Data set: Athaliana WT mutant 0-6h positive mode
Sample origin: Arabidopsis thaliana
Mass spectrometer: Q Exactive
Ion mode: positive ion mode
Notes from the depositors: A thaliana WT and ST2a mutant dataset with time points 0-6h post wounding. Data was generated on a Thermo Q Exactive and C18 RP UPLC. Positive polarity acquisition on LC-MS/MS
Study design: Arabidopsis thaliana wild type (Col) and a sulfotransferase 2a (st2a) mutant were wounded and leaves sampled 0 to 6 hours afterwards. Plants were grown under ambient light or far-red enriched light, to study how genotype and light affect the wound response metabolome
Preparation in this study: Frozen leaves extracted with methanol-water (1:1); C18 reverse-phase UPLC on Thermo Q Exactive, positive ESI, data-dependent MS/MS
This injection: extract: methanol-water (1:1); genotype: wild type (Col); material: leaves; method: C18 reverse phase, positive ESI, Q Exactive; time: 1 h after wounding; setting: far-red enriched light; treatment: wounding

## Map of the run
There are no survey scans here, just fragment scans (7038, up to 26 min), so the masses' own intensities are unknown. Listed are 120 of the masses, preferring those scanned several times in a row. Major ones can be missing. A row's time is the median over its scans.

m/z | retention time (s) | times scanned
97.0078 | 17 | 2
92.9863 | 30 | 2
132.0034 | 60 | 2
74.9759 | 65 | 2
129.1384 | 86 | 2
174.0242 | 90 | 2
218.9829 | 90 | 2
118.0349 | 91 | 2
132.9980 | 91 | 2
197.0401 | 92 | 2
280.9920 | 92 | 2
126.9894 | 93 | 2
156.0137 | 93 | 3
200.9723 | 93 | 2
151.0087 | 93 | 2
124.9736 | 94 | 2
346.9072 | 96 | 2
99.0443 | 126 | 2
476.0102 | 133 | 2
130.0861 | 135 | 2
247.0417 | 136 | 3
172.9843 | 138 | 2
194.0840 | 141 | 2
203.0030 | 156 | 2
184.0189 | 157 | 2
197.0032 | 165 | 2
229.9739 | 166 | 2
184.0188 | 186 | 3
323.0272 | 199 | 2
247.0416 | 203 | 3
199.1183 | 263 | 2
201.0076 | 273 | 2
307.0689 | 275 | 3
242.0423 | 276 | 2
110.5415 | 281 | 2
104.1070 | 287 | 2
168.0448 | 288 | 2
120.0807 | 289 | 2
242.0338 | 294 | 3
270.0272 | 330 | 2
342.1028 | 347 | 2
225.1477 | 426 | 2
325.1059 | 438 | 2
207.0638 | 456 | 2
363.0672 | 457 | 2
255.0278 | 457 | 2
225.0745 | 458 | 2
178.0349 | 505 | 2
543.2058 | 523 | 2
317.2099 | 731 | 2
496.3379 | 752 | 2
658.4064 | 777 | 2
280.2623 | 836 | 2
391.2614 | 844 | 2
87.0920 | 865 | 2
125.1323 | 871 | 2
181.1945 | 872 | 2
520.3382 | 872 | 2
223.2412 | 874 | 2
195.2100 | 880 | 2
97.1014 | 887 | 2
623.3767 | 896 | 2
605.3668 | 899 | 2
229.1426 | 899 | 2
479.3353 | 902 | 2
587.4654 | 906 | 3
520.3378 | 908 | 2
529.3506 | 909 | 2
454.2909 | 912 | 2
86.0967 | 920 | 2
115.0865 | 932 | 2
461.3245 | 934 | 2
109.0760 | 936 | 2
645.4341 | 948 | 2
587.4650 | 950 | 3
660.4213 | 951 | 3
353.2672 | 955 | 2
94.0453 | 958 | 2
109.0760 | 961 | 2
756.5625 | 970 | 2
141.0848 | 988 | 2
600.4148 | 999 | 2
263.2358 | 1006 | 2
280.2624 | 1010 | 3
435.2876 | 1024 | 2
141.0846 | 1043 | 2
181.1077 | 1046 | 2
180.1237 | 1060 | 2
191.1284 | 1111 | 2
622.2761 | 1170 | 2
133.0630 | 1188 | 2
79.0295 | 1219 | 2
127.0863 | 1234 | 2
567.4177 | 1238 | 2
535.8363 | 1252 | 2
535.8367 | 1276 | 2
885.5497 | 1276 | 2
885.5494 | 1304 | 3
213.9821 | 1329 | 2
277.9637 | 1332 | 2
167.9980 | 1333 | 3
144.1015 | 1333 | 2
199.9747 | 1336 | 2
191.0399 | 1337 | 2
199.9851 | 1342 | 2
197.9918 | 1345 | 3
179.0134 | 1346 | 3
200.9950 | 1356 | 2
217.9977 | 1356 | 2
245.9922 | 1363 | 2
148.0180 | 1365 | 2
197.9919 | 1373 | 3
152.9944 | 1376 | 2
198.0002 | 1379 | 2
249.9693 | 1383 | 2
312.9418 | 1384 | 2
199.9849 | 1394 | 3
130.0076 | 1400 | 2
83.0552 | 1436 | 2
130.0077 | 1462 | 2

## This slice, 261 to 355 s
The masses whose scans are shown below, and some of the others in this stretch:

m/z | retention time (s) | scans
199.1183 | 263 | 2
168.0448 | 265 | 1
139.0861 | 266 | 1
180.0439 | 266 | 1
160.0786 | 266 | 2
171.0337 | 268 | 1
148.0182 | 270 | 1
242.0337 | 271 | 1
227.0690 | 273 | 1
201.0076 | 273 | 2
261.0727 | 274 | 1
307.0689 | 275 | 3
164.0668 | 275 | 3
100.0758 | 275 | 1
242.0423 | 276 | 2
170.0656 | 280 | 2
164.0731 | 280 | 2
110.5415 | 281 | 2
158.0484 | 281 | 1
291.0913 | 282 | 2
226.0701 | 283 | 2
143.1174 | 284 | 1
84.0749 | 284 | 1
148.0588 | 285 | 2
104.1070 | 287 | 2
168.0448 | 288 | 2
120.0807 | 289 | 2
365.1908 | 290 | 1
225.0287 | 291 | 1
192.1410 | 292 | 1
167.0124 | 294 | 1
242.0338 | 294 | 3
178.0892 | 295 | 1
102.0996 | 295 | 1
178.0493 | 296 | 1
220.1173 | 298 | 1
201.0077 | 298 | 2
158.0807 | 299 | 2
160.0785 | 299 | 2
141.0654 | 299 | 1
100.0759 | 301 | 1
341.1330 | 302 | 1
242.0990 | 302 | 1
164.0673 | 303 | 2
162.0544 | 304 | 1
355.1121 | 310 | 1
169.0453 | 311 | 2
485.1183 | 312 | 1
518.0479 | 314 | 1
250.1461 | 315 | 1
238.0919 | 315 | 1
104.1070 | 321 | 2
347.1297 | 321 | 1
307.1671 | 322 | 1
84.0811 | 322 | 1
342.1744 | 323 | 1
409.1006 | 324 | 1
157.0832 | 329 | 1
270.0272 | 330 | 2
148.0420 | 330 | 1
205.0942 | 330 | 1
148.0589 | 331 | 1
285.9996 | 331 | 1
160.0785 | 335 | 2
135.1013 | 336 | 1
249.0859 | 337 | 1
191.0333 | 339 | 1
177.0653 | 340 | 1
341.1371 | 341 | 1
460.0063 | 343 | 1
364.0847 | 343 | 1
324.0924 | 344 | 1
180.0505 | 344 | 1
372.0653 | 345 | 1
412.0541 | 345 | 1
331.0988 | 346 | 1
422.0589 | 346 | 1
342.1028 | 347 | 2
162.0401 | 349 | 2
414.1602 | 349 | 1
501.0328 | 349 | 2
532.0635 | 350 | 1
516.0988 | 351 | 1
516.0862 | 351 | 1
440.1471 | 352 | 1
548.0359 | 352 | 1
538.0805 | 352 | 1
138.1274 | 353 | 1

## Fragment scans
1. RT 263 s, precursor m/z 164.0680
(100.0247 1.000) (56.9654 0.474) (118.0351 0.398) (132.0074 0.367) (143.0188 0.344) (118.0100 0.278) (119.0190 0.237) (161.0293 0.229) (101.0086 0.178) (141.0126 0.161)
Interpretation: Tentative composition C7H11NNaO2+. Another ion of the same compound would help confirm this. Much of the strong signal is not assigned to this ion.

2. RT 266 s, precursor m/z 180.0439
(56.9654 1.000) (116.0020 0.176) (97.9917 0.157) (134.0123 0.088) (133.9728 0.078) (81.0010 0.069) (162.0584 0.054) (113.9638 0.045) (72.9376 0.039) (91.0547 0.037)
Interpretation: Reads as calcium adduct ion (CaC6H10N3O+). (p = 0.69)

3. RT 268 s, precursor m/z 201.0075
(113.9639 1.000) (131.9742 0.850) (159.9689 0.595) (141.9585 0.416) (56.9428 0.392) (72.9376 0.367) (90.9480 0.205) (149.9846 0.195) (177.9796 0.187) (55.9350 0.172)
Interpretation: Reads as inorganic or metal-containing ion. (p = 0.80)

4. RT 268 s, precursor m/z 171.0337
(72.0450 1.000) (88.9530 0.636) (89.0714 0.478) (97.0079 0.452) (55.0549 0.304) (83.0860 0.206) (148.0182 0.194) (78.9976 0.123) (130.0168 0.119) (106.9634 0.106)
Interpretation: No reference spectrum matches. No confident formula. Low-mass fragments fit 55.0549 C4H7+.

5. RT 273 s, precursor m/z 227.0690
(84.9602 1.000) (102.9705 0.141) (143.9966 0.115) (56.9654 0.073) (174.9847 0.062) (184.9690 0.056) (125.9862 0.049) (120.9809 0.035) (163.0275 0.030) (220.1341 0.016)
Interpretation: Reads as calcium adduct ion (CaC8H15N2O3+). (p = 0.55)

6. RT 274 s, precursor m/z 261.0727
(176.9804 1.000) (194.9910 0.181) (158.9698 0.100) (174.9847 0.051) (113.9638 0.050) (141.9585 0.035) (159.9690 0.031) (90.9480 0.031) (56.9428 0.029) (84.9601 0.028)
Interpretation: Reads as inorganic or metal-containing ion. (p = 0.80)

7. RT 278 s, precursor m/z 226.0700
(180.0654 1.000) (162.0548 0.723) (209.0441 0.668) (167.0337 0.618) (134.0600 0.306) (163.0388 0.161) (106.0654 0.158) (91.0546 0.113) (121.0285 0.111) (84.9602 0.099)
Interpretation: Likely formula C10H11NO5 ([M+H]+, ion C10H12NO5+). (p = 1.00). Likely class: Carboxylic acids and derivatives.
Possible structures for C10H11NO5 [M+H]+ (probability): 50% 3-carboxytyrosine, NC(Cc1ccc(O)c(C(=O)O)c1)C(=O)O; 50% something else
Peak assignments: 91.0546 C7H7+ loss of C3H5NO5; 106.0654 C7H8N+ loss of C3H4O5; 121.0285 C7H5O2+ loss of C3H7NO3; 134.0600 C8H8NO+ loss of C2H4O4; 162.0548 C9H8NO2+ loss of CH2O2 + H2O; 163.0388 C9H7O3+ loss of CH5NO2; 167.0337 C8H7O4+ loss of C2H5NO; 180.0654 C9H10NO3+ loss of CH2O2; 209.0441 C10H9O5+ loss of NH3

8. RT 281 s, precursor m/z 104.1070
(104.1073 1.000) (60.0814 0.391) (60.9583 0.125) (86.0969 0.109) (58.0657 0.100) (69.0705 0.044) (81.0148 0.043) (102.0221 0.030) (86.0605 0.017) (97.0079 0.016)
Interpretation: The ion is C5H14NO+. (p = 0.98). Likely class: Organonitrogen compounds.
Peak assignments: 58.0657 C3H8N+ loss of C2H6O; 60.0814 C3H10N+ loss of C2H4O; 69.0705 C5H9+ loss of H2O + NH3; 86.0969 C5H12N+ loss of H2O; 104.1073 C5H14NO+ precursor

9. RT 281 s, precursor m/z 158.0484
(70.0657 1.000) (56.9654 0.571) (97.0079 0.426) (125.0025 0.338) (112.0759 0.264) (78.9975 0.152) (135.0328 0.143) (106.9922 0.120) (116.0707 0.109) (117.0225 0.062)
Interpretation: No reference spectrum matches. No confident formula. Low-mass fragments fit 70.0657 C4H8N+. Possible markers: 70.0657 (proline immonium).

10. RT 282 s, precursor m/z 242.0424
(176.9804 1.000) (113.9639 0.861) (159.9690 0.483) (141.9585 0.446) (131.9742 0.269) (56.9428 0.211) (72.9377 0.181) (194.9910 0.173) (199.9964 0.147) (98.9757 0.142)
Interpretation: Reads as inorganic or metal-containing ion. (p = 0.80)

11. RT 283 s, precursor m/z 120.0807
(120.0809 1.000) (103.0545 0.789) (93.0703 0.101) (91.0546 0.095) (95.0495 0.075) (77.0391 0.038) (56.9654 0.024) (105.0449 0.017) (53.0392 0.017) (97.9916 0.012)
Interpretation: The ion is C8H10N+. (p = 1.00).
Peak assignments: 77.0391 C6H5+ loss of C2H5N; 91.0546 C7H7+ loss of CH3N; 93.0703 C7H9+ loss of HCN; 103.0545 C8H7+ loss of NH3; 120.0809 C8H10N+ precursor

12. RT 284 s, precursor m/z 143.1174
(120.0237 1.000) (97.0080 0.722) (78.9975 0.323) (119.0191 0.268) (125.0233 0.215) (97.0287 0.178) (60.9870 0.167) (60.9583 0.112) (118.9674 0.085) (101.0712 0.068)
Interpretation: Tentative composition C7H15N2O+. Much of the strong signal is not assigned to this ion.

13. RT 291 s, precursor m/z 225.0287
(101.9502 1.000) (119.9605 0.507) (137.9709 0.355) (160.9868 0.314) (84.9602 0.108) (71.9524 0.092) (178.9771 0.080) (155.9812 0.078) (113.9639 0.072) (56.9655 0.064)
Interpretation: Reads as inorganic or metal-containing ion. (p = 0.80)

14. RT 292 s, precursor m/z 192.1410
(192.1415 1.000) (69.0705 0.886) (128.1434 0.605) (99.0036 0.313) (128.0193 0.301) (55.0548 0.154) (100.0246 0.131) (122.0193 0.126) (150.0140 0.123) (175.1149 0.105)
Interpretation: Likely formula C9H21NOS ([M+H]+, ion C9H22NOS+). (p = 0.92).
Possible structures for C9H21NOS [M+H]+ (probability): 56% 8-aminooctyl-methyl-oxidosulfanium, C[S+]([O-])CCCCCCCCN; 44% something else
Peak assignments: 55.0548 C4H7+; 69.0705 C5H9+; 128.1434 C8H18N+ loss of CH4OS; 175.1149 C9H19OS+ loss of NH3; 192.1415 C9H22NOS+ precursor

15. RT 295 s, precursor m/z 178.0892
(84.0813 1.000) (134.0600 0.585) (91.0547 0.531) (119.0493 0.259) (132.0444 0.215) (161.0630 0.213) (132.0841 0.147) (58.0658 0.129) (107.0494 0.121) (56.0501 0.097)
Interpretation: Likely formula C7H15NO2S ([M+H]+, ion C7H16NO2S+). (p = 0.99). Likely class: Carboxylic acids and derivatives.
Possible structures for C7H15NO2S [M+H]+ (probability): 20% Dihomomethionine, CSCCCCC(N)C(=O)O; 80% something else
Peak assignments: 56.0501 C3H6N+ loss of C4H10O2S; 58.0658 C3H8N+ loss of C4H8O2S; 84.0813 C5H10N+ loss of C2H6O2S; 91.0547 C7H7+; 132.0841 C6H14NS+ loss of CH2O2; 161.0630 C7H13O2S+ loss of NH3

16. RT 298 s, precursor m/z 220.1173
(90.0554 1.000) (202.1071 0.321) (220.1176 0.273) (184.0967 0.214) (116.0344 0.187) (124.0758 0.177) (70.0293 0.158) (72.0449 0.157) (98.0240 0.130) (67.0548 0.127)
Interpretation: C9H17NO5, seen as [M+H]+. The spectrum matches pantothenic acid, CC(C)(CO)C(O)C(=O)NCCC(=O)O (MSI level 2). Compound class: Organooxygen compounds.
Peak assignments: 67.0548 C5H7+ loss of C4H11NO5; 70.0293 C3H4NO+ loss of C6H14O4; 72.0449 C3H6NO+ loss of C6H12O4; 90.0554 C3H8NO2+ loss of C6H10O3; 98.0240 C4H4NO2+; 116.0344 C4H6NO3+ loss of C5H12O2; 124.0758 C7H10NO+; 184.0967 C9H14NO3+ loss of 2 H2O; 202.1071 C9H16NO4+ loss of H2O; 220.1176 C9H18NO5+ precursor

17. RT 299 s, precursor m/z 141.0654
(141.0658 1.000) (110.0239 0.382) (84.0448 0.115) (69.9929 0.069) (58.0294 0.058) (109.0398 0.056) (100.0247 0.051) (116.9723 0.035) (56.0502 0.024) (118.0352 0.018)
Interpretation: Likely formula C6H8N2O2 ([M+H]+, ion C6H9N2O2+). (p = 0.99). Likely class: Diazines.
Peak assignments: 56.0502 C3H6N+ loss of C3H3NO2; 58.0294 C2H4NO+ loss of C4H5NO; 69.9929 C2NO2+ loss of C4H9N; 84.0448 C4H6NO+ loss of C2H3NO; 109.0398 C5H5N2O+ loss of CH4O; 110.0239 C5H4NO2+ loss of CH5N; 141.0658 C6H9N2O2+ precursor

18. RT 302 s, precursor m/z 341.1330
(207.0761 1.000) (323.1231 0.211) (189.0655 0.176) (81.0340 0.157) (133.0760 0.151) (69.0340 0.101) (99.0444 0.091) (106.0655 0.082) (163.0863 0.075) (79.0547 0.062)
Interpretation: Likely formula C15H20N2O7 ([M+H]+, ion C15H21N2O7+). (p = 0.94).
Peak assignments: 69.0340 C4H5O+; 79.0547 C6H7+; 81.0340 C5H5O+; 99.0444 C5H7O2+; 106.0655 C7H8N+; 133.0760 C8H9N2+; 163.0863 C9H11N2O+ loss of C6H10O6; 189.0655 C10H9N2O2+ loss of C5H12O5; 207.0761 C10H11N2O3+ loss of C5H10O4; 323.1231 C15H19N2O6+ loss of H2O

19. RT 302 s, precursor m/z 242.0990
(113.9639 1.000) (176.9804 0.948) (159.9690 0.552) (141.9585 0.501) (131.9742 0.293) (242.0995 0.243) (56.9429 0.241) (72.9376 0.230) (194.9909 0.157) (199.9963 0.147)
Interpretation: Elutes with scan 16, and together they fit one molecule, C9H17NO5, as [M+H]+ there and [M+Na]+ here. So this ion is probably C9H17NNaO5+.

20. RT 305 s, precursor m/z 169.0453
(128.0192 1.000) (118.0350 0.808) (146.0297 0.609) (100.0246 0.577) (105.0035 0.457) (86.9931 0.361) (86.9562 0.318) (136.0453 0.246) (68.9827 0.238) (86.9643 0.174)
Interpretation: Reads as magnesium adduct ion (MgC5H9N2O3+). (p = 0.85)

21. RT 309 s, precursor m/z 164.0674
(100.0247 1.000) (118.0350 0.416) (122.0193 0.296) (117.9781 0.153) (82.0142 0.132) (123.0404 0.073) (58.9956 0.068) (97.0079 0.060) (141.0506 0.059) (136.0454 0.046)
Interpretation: Reads as magnesium adduct ion (MgC8H12O2+). This scan alone may not settle the call. (p = 0.72)

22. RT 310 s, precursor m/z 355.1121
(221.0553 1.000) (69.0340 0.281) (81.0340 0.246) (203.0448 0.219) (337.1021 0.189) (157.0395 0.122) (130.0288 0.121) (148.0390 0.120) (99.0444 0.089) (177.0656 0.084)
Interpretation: Likely formula C15H18N2O8 ([M+H]+, ion C15H19N2O8+). (p = 0.92).
Peak assignments: 69.0340 C4H5O+; 81.0340 C5H5O+; 99.0444 C5H7O2+; 148.0390 C8H6NO2+; 157.0395 C9H5N2O+ loss of C6H14O7; 177.0656 C9H9N2O2+ loss of C6H10O6; 203.0448 C10H7N2O3+ loss of C5H12O5; 221.0553 C10H9N2O4+ loss of C5H10O4

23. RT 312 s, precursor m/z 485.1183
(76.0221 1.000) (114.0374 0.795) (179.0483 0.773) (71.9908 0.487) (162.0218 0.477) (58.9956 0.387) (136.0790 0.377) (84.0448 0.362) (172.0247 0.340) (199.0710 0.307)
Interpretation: Likely formula C16H28N4O7S3 ([M+H]+, ion C16H29N4O7S3+). (p = 0.96). Likely class: Carboxylic acids and derivatives.
Possible structures for C16H28N4O7S3 [M+H]+ (probability): 59% Sulforaphane-glutathione, C[S+]([O-])CCCCN=C(S)SCC(NC(=O)CCC(N)C(=O)O)C(=O)NCC(=O)O; 41% something else
Peak assignments: 58.9956 C2H3S+; 71.9908 C2H2NS+; 76.0221 C2H6NS+; 84.0448 C4H6NO+; 114.0374 C5H8NS+; 136.0790 C5H14NOS+; 162.0218 C5H8NO3S+; 199.0710 C8H11N2O4+

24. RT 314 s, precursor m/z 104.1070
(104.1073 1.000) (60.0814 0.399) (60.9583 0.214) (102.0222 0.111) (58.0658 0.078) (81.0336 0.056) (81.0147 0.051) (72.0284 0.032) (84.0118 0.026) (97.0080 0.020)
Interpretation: The ion is C5H14NO+. (p = 0.98). Likely class: Organonitrogen compounds.
Peak assignments: 58.0658 C3H8N+ loss of C2H6O; 60.0814 C3H10N+ loss of C2H4O; 104.1073 C5H14NO+ precursor

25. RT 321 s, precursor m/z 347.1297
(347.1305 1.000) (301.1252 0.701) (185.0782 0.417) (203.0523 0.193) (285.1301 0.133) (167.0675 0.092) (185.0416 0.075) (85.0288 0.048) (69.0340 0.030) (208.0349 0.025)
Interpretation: Likely formula C13H24O9 ([M+Na]+, ion C13H24NaO9+). (p = 0.97).
Possible structures for C13H24O9 [M+Na]+ (probability): 11% O=C(O)C(O)CCCCCOC1OC(CO)C(O)C(O)C1O (in silico); 89% something else
Peak assignments: 69.0340 C4H5O+; 85.0288 C4H5O2+; 167.0675 C7H12NaO3+ loss of C6H12O6; 185.0416 C6H10NaO5+ loss of C7H14O4; 185.0782 C7H14NaO4+ loss of C6H10O5; 203.0523 C6H12NaO6+ loss of C7H12O3; 301.1252 C12H22NaO7+ loss of CH2O2; 347.1305 C13H24NaO9+ precursor

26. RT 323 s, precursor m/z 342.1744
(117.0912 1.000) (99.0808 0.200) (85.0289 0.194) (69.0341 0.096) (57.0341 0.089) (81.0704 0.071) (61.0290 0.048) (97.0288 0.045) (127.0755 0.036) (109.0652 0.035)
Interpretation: Comes out with scan 25, and the two masses fit one molecule, C13H24O9, as [M+Na]+ there and [M+NH4]+ here. The ion is then C13H28NO9+.
Peak assignments: 57.0341 C3H5O+; 61.0290 C2H5O2+; 69.0341 C4H5O+; 81.0704 C6H9+; 85.0289 C4H5O2+; 97.0288 C5H5O2+; 99.0808 C6H11O+; 117.0912 C6H13O2+

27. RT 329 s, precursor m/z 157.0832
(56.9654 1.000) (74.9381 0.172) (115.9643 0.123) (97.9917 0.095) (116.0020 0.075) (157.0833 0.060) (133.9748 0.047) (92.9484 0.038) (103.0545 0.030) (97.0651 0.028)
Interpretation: The ion is C6H14NaO3+. Another ion of the same compound would help confirm this. Much of the strong signal is not assigned to this ion.

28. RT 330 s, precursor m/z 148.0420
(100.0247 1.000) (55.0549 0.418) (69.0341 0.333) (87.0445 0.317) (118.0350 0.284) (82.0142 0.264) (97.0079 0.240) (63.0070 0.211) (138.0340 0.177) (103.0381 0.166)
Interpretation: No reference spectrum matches. No confident formula. Low-mass fragments fit 87.0445 C4H7O2+, 69.0341 C4H5O+, 55.0549 C4H7+.

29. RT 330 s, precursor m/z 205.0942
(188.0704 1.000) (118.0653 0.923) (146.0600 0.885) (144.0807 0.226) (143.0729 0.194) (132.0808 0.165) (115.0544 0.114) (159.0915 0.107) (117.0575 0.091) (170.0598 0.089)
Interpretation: Likely formula C11H12N2O2 ([M+H]+, ion C11H13N2O2+). (p = 0.81).
Peak assignments: 115.0544 C9H7+ loss of C2H6N2O2; 118.0653 C8H8N+ loss of C3H5NO2; 132.0808 C9H10N+ loss of C2H3NO2; 143.0729 C10H9N+•; 144.0807 C10H10N+ loss of CH3NO2; 146.0600 C9H8NO+ loss of C2H5NO; 159.0915 C10H11N2+ loss of CH2O2; 170.0598 C11H8NO+ loss of H2O + NH3; 188.0704 C11H10NO2+ loss of NH3

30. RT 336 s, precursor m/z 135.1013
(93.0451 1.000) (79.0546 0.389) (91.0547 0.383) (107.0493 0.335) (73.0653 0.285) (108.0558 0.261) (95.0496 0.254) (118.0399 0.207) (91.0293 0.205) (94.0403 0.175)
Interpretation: The ion is C6H15O3+.

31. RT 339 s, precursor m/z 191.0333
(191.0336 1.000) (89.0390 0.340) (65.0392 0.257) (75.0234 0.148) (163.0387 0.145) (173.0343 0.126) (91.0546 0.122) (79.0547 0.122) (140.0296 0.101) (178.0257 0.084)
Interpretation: Likely formula C10H6O4 ([M+H]+, ion C10H7O4+). (p = 0.97).
Peak assignments: 89.0390 C7H5+ loss of C3H2O4; 91.0546 C7H7+ loss of C3O4; 163.0387 C9H7O3+ loss of CO; 178.0257 C9H6O4+•; 191.0336 C10H7O4+ precursor

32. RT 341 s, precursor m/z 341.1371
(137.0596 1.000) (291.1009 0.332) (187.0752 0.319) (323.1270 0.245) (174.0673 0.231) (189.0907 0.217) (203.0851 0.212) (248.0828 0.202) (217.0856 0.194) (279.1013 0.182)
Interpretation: The ion is C20H21O5+. (p = 1.00).
Peak assignments: 137.0596 C8H9O2+; 174.0673 C11H10O2+•; 187.0752 C12H11O2+ loss of C8H10O3; 189.0907 C12H13O2+ loss of C8H8O3; 203.0851 C16H11+ loss of C4H10O5; 217.0856 C13H13O3+ loss of C7H8O2; 248.0828 C17H12O2+•; 279.1013 C18H15O3+ loss of C2H6O2; 291.1009 C19H15O3+; 323.1270 C20H19O4+ loss of H2O

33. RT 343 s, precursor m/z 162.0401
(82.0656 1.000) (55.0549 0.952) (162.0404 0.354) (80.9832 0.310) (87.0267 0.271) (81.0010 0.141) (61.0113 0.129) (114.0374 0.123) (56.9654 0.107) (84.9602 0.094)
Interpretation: Likely formula C6H11NS2 ([M+H]+, ion C6H12NS2+). (p = 0.96). Likely class: Organic disulfides.
Possible structures for C6H11NS2 [M+H]+ (probability): 22% 5-(methyldisulfanyl)pentanenitrile, CSSCCCCC#N; 3% 4-(Methylthio)butyl thiocyanate, CSCCCCSC#N; 75% something else
Peak assignments: 55.0549 C4H7+ loss of C2H5NS2; 61.0113 C2H5S+ loss of C4H7NS; 80.9832 CH5S2+ loss of C5H7N; 82.0656 C5H8N+ loss of CH4S2; 87.0267 C4H7S+ loss of C2H5NS; 114.0374 C5H8NS+ loss of CH4S; 162.0404 C6H12NS2+ precursor

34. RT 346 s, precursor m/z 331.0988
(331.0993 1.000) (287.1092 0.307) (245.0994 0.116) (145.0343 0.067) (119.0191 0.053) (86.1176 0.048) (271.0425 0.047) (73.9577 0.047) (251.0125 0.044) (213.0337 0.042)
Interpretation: Tentative composition C12H20NaO9+. This scan alone may not settle the call.

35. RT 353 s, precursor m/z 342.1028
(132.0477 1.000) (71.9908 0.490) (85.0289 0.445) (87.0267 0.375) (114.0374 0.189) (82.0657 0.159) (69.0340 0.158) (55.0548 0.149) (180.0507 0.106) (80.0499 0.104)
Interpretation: Tentatively 4-(methylthio)butyldesulfoglucosinolate, CSCCCCC(=NO)SC1OC(CO)C(O)C(O)C1O (C12H23NO6S2, [M+H]+). (p = 0.64). Likely class: Organooxygen compounds.
Possible structures for C12H23NO6S2 [M+H]+ (probability): 64% 4-(methylthio)butyldesulfoglucosinolate, CSCCCCC(=NO)SC1OC(CO)C(O)C(O)C1O; 36% something else
Peak assignments: 55.0548 C4H7+; 69.0340 C4H5O+; 71.9908 C2H2NS+; 80.0499 C5H6N+; 82.0657 C5H8N+; 85.0289 C4H5O2+; 87.0267 C4H7S+; 114.0374 C5H8NS+; 132.0477 C5H10NOS+

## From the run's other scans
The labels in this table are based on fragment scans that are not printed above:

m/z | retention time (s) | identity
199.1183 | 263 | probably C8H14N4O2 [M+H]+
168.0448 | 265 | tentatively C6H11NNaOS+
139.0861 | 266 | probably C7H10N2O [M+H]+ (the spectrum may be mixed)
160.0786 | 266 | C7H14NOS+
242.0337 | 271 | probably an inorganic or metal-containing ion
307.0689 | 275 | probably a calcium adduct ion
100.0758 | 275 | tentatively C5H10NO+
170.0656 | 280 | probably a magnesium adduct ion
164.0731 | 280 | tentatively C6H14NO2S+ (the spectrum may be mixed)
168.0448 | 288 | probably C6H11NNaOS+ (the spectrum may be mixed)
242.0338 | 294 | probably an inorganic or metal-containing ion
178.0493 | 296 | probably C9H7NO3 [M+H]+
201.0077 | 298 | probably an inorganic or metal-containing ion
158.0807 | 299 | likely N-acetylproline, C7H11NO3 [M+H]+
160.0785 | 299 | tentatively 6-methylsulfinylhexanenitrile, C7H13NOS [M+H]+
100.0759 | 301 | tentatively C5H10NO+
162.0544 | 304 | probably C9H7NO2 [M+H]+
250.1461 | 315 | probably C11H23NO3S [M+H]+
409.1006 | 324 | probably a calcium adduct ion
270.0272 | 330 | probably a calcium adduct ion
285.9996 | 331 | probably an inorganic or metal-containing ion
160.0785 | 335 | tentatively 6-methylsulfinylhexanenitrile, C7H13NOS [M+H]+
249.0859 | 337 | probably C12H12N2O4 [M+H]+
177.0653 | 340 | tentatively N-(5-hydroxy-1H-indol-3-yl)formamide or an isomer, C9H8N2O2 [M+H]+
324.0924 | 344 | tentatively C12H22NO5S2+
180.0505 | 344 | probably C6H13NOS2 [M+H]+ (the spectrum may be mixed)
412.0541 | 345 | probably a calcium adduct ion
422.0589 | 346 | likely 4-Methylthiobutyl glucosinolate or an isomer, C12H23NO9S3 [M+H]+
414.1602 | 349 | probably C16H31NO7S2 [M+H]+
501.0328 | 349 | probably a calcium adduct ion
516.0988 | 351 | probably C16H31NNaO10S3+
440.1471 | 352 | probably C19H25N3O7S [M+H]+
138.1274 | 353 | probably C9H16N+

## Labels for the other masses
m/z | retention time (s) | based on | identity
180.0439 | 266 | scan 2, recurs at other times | probably a calcium adduct ion (perhaps background, or a peak's tail)
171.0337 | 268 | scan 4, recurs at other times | unknown (perhaps background, or a peak's tail)
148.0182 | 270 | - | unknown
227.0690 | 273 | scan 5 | probably a calcium adduct ion
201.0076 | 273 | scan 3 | probably an inorganic or metal-containing ion
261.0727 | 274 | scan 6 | probably an inorganic or metal-containing ion
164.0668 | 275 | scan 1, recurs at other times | tentatively C7H11NNaO2+ (the spectrum may be mixed) (perhaps background, or a peak's tail)
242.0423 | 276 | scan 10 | probably an inorganic or metal-containing ion
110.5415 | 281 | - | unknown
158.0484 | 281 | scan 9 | unknown
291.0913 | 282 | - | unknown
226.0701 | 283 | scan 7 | probably C10H11NO5 [M+H]+
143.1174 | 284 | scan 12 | tentatively C7H15N2O+ (the spectrum may be mixed)
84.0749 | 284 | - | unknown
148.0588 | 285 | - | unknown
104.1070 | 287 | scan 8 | C5H14NO+
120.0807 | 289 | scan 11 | C8H10N+
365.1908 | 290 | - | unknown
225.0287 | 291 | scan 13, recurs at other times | probably an inorganic or metal-containing ion (perhaps background, or a peak's tail)
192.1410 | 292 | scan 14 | probably C9H21NOS [M+H]+
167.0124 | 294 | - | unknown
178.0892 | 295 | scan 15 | probably C7H15NO2S [M+H]+
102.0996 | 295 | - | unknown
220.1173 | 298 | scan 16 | putatively pantothenic acid, C9H17NO5 [M+H]+
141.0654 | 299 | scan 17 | probably C6H8N2O2 [M+H]+
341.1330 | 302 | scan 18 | probably C15H20N2O7 [M+H]+
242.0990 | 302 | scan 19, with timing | probably [M+Na]+ of the molecule that gives 220.1173 (putatively pantothenic acid)
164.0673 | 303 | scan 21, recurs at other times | probably a magnesium adduct ion (perhaps background, or a peak's tail)
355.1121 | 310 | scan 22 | probably C15H18N2O8 [M+H]+
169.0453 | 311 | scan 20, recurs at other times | probably a magnesium adduct ion (perhaps background, or a peak's tail)
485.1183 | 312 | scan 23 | probably C16H28N4O7S3 [M+H]+
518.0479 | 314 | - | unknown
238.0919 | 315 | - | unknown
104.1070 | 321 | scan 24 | C5H14NO+
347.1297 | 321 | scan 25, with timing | probably [M+Na]+ of the molecule that gives 342.1744 (C13H24O9)
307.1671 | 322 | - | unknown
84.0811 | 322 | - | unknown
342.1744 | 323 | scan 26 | probably C13H24O9 [M+NH4]+
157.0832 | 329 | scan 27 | probably C6H14NaO3+ (the spectrum may be mixed)
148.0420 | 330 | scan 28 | unknown
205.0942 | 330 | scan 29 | probably C11H12N2O2 [M+H]+
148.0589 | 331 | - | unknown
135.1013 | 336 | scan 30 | probably C6H15O3+
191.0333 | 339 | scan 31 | probably C10H6O4 [M+H]+
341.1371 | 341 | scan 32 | C20H21O5+
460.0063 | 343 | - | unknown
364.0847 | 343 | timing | probably [M+Na]+ of the molecule that gives 342.1028 (tentatively 4-(methylthio)butyldesulfoglucosinolate)
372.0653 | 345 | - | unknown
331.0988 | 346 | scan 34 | tentatively C12H20NaO9+
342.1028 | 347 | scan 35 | tentatively 4-(methylthio)butyldesulfoglucosinolate, C12H23NO6S2 [M+H]+
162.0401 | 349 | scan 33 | probably C6H11NS2 [M+H]+
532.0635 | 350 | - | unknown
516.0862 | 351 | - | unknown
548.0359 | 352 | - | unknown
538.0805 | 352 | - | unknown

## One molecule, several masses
- At 298 s, 2 masses probably come from one molecule, putatively pantothenic acid (C9H17NO5): 220.1173 [M+H]+ and 242.0990 [M+Na]+.
- At 323 s, 2 masses probably come from one molecule, C13H24O9: 342.1744 [M+NH4]+ and 347.1297 [M+Na]+.
- At 347 s, 2 masses probably come from one molecule, tentatively 4-(methylthio)butyldesulfoglucosinolate (C12H23NO6S2): 342.1028 [M+H]+ and 364.0847 [M+Na]+.